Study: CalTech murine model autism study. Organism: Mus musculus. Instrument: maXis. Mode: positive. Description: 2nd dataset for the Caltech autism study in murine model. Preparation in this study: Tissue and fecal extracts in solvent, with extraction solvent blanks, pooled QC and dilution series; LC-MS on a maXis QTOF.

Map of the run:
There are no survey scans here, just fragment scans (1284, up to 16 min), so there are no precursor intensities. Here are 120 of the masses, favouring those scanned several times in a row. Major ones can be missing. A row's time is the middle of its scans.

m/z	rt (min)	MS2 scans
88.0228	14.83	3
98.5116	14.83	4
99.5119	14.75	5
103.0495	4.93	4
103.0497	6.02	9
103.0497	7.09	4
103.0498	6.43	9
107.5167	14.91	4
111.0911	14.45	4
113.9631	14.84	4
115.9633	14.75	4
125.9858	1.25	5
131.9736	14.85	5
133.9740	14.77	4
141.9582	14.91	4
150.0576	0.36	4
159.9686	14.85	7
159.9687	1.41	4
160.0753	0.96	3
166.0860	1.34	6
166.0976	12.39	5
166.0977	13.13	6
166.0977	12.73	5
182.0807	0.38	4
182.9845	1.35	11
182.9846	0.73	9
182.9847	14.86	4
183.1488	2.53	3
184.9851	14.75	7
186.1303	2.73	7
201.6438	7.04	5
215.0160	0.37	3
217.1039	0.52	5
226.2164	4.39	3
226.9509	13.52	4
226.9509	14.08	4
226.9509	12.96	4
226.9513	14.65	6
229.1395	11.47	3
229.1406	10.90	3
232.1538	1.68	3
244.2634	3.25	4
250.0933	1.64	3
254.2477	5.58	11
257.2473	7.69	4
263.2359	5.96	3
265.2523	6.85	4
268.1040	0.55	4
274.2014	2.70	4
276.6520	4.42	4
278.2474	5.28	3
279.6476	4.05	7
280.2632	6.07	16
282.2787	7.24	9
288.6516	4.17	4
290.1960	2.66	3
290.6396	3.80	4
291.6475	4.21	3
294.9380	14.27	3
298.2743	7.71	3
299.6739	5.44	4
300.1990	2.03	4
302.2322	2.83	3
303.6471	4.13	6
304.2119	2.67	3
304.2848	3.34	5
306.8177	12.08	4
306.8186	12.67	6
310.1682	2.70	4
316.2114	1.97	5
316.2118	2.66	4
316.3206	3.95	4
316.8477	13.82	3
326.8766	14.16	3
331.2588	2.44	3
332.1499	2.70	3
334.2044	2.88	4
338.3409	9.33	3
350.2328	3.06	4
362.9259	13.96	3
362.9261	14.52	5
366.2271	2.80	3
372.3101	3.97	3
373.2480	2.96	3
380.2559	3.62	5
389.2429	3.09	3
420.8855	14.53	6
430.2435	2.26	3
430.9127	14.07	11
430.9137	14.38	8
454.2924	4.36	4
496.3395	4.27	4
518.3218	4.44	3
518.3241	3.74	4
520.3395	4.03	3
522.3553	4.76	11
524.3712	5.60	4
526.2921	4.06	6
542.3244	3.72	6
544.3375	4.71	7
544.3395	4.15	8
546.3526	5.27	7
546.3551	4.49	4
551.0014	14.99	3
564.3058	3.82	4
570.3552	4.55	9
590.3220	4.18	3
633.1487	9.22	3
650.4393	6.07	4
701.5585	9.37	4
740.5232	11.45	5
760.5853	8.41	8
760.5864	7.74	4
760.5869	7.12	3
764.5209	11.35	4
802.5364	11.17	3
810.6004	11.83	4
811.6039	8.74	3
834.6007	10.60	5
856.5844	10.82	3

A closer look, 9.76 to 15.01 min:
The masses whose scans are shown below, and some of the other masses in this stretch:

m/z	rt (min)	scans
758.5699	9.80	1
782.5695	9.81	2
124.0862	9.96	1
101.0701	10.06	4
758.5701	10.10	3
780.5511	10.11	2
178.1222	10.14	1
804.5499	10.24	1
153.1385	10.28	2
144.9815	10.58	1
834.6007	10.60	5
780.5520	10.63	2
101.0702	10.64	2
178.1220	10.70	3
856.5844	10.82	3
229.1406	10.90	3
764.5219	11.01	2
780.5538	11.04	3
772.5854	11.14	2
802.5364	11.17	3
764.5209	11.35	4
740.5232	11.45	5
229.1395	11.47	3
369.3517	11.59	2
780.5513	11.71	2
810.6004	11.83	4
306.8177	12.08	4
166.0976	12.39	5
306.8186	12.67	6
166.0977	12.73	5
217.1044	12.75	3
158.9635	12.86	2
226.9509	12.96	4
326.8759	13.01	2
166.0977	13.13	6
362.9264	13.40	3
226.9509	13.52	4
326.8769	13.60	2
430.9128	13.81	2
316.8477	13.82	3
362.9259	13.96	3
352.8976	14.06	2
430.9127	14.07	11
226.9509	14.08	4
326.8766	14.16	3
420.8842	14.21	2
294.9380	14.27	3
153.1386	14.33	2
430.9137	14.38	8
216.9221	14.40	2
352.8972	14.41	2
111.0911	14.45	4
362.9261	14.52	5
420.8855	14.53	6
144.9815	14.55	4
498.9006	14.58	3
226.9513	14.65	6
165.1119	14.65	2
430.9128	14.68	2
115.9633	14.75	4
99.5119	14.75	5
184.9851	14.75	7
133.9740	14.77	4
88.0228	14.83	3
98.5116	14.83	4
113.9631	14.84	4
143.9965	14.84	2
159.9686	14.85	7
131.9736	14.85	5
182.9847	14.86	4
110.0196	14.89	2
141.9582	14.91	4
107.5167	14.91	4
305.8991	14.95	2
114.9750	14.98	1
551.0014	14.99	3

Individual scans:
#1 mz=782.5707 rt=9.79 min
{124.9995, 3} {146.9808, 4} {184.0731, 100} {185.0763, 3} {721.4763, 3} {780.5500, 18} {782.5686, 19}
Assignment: Ion formula probably C44H81NO8P+. Confidence 0.70. Likely class: Glycerophospholipids.
Assigned peaks:
  184.0731 C5H15NO4P+
  782.5686 C44H81NO8P+ precursor

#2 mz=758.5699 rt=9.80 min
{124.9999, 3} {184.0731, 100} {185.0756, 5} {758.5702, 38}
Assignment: A weak lead: PC 34:2, C42H80NO8P, [M+H]+. Confidence 0.54.
Assigned peaks:
  184.0731 C5H15NO4P+
  758.5702 C42H81NO8P+ precursor

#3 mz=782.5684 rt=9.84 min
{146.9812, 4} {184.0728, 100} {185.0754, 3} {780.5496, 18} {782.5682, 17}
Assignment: Ion formula probably C44H81NO8P+. Confidence 0.70. Likely class: Glycerophospholipids.
Assigned peaks:
  184.0728 C5H15NO4P+
  782.5682 C44H81NO8P+ precursor

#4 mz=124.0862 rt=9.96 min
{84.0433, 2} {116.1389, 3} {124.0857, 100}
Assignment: Composition C6H10N3+; not identified further. A better scan would help confirm this.

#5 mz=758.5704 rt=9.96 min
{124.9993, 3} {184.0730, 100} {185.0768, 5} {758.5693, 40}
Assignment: A weak lead: PC 34:2, C42H80NO8P, [M+H]+. Confidence 0.54.
Assigned peaks:
  184.0730 C5H15NO4P+
  758.5693 C42H81NO8P+ precursor

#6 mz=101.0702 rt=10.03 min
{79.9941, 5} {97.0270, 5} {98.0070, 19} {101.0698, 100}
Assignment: Ion formula probably C4H9N2O+. A better scan would help confirm this.

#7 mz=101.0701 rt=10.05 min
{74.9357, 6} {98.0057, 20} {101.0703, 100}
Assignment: Ion formula probably C4H9N2O+. A better scan would help confirm this.

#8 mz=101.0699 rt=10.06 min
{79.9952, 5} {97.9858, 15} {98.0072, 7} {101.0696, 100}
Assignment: Ion formula probably C4H9N2O+. A better scan would help confirm this.

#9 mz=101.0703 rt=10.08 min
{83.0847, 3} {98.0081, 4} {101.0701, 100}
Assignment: Ion formula probably C4H9N2O+. A better scan would help confirm this.

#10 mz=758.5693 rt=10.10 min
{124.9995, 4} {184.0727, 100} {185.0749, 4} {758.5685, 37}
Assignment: A weak lead: PC 34:2, C42H80NO8P, [M+H]+. Confidence 0.54.
Assigned peaks:
  124.9995 C2H6O4P+
  184.0727 C5H15NO4P+
  758.5685 C42H81NO8P+ precursor

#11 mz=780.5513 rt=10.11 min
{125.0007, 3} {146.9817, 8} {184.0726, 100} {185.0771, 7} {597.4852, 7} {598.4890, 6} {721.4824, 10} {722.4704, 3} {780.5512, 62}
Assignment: Ion formula probably C42H80NNaO8P+. Confidence 0.62. Likely class: Glycerophospholipids.
Assigned peaks:
  146.9817 C2H5NaO4P+
  780.5512 C42H80NNaO8P+ precursor

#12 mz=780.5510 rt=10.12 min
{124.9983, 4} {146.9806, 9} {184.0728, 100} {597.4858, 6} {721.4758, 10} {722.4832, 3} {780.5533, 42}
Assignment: Ion formula probably C42H80NNaO8P+. Confidence 0.62. Likely class: Glycerophospholipids.
Assigned peaks:
  146.9806 C2H5NaO4P+
  721.4758 C39H71NaO8P+ (loss of C3H9N)
  780.5533 C42H80NNaO8P+ precursor

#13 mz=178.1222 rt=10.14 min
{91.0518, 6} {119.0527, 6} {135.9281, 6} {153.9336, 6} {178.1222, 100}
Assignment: Composition C11H16NO+; not identified further. A better scan would help confirm this.

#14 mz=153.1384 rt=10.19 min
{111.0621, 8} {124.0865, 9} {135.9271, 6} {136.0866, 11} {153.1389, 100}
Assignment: Ion formula probably C9H17N2+. A better scan would help confirm this.

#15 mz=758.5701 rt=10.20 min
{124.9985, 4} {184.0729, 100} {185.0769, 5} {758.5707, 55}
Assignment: A weak lead: PC 34:2, C42H80NO8P, [M+H]+. Confidence 0.54.
Assigned peaks:
  184.0729 C5H15NO4P+
  758.5707 C42H81NO8P+ precursor

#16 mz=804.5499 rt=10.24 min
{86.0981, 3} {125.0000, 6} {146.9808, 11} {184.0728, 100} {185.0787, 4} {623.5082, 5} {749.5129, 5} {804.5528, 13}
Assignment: Ion C46H79NO8P+, likely [M+H]+ of C46H78NO8P; structure open. Confidence 0.90. Likely class: Glycerophospholipids. A better scan would help confirm this.
Assigned peaks:
  125.0000 C2H6O4P+
  184.0728 C5H15NO4P+
  749.5129 C43H74O8P+ (loss of C3H5N)
  804.5528 C46H79NO8P+ precursor

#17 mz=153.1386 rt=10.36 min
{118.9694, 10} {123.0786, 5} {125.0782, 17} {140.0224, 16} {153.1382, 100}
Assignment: Ion formula probably C9H17N2+. A better scan would help confirm this.

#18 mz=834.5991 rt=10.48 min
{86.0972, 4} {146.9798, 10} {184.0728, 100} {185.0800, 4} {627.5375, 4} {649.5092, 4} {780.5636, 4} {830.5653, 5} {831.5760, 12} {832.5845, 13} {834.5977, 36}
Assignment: Ion C48H85NO8P+, likely [M+H]+ of C48H84NO8P; structure open. Confidence 0.96. Likely class: Glycerophospholipids.
Assigned peaks:
  86.0972 C5H12N+
  184.0728 C5H15NO4P+
  780.5636 C48H79NO5P+ (loss of 3 H2O)
  834.5977 C48H85NO8P+ precursor

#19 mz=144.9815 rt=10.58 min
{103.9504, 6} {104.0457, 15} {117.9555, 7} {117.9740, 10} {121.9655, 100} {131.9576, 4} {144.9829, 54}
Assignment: Likely inorganic or metal-containing ion. Confidence 0.80.

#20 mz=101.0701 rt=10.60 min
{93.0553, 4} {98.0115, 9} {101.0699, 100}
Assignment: Ion formula probably C4H9N2O+. A better scan would help confirm this.

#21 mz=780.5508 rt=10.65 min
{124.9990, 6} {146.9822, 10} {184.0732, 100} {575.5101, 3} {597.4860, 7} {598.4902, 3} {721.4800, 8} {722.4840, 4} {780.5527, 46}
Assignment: Ion formula probably C42H80NNaO8P+. Confidence 0.62. Likely class: Glycerophospholipids.
Assigned peaks:
  721.4800 C39H71NaO8P+ (loss of C3H9N)
  780.5527 C42H80NNaO8P+ precursor

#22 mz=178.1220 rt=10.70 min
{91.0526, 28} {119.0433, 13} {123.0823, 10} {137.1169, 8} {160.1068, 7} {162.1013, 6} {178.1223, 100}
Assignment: Ion formula probably C11H16NO+.

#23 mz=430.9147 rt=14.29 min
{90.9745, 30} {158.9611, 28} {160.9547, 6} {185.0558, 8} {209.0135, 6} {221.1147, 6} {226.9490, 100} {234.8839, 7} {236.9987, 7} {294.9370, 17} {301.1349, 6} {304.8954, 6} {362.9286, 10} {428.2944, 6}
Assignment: Likely salt cluster ion. Confidence 0.80.

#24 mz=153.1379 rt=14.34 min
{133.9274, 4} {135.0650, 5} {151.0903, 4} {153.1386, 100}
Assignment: Ion formula probably C9H17N2+. A better scan would help confirm this.

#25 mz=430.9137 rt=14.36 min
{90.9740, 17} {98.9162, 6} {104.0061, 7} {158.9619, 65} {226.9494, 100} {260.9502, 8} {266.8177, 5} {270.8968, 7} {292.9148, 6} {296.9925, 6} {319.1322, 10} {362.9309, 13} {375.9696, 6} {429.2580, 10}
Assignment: Likely salt cluster ion. Confidence 0.80.

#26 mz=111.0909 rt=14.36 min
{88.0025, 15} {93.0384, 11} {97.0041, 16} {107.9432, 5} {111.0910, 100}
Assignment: Ion formula probably C6H11N2+.

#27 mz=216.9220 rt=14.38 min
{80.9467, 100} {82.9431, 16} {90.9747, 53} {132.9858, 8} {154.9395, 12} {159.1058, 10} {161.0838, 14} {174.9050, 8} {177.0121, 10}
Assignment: Probably not a sample metabolite as such: salt cluster ion, C2O2ClF3Na3+. A better scan would help confirm this. Confidence 0.95.

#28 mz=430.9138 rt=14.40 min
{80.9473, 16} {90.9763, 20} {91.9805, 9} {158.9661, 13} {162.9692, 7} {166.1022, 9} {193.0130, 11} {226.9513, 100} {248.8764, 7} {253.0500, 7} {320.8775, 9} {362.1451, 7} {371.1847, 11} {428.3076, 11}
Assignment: Likely salt cluster ion. A better scan would help confirm this. Confidence 0.74.

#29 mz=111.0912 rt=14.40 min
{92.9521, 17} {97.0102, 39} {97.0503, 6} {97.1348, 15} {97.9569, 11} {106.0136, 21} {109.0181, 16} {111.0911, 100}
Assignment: Ion formula probably C6H11N2+.

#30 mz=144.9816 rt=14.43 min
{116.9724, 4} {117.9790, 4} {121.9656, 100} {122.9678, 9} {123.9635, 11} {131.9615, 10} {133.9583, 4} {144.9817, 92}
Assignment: Likely inorganic or metal-containing ion. Confidence 0.80.

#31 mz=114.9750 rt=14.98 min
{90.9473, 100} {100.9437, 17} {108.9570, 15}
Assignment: Likely inorganic or metal-containing ion. Confidence 0.80.

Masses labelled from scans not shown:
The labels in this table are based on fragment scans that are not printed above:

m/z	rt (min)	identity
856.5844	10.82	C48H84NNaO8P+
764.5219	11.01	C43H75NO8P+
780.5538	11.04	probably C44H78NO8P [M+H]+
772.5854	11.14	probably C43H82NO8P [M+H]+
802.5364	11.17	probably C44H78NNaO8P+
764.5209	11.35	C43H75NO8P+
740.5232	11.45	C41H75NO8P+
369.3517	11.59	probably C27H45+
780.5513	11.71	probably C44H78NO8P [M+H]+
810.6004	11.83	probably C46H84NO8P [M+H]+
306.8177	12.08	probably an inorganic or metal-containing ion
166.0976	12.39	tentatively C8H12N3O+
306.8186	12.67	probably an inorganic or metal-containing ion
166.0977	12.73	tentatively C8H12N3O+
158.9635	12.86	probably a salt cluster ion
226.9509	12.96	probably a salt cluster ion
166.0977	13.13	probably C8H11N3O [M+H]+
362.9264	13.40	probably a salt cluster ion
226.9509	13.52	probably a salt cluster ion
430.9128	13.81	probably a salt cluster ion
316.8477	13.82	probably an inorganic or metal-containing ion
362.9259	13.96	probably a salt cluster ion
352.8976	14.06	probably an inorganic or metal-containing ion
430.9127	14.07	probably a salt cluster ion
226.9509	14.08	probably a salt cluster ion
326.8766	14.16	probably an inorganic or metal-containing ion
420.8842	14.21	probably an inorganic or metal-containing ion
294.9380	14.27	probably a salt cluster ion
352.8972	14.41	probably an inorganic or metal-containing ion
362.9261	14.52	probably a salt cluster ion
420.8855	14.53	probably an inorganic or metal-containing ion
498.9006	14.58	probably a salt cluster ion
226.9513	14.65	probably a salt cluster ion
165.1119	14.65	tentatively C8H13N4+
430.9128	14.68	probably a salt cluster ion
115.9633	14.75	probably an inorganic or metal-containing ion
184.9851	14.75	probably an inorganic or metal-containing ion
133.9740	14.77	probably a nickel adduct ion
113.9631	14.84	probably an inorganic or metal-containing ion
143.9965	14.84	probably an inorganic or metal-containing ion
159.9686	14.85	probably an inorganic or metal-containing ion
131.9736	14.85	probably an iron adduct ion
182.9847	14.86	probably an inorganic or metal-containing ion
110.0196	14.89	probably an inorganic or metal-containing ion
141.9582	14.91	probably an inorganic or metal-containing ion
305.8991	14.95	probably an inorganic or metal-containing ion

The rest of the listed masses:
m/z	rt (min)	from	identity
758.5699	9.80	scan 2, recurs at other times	tentatively PC 34:2, C42H80NO8P [M+H]+ (perhaps background, or a peak's tail)
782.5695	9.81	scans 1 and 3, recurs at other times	tentatively C44H81NO8P+ (perhaps background, or a peak's tail)
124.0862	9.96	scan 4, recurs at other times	probably C6H10N3+ (perhaps background, or a peak's tail)
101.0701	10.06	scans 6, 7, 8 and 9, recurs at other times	tentatively C4H9N2O+ (perhaps background, or a peak's tail)
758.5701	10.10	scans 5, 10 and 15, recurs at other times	tentatively PC 34:2, C42H80NO8P [M+H]+ (perhaps background, or a peak's tail)
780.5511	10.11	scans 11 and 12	tentatively C42H80NNaO8P+
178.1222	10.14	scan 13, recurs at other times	probably C11H16NO+ (perhaps background, or a peak's tail)
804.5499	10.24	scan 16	probably C46H78NO8P [M+H]+
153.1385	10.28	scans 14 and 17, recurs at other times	tentatively C9H17N2+ (perhaps background, or a peak's tail)
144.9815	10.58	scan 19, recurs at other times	probably an inorganic or metal-containing ion (perhaps background, or a peak's tail)
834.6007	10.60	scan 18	probably C48H84NO8P [M+H]+
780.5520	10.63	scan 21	tentatively C42H80NNaO8P+
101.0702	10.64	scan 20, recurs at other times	tentatively C4H9N2O+ (perhaps background, or a peak's tail)
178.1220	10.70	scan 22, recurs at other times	tentatively C11H16NO+ (perhaps background, or a peak's tail)
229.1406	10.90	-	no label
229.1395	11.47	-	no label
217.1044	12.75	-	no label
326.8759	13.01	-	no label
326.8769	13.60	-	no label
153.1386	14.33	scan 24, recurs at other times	tentatively C9H17N2+ (perhaps background, or a peak's tail)
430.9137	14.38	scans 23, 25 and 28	probably a salt cluster ion
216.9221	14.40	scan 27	probably a salt cluster ion
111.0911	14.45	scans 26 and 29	tentatively C6H11N2+
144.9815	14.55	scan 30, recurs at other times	probably an inorganic or metal-containing ion (perhaps background, or a peak's tail)
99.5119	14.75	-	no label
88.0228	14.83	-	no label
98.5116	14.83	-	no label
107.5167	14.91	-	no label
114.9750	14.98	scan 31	probably an inorganic or metal-containing ion
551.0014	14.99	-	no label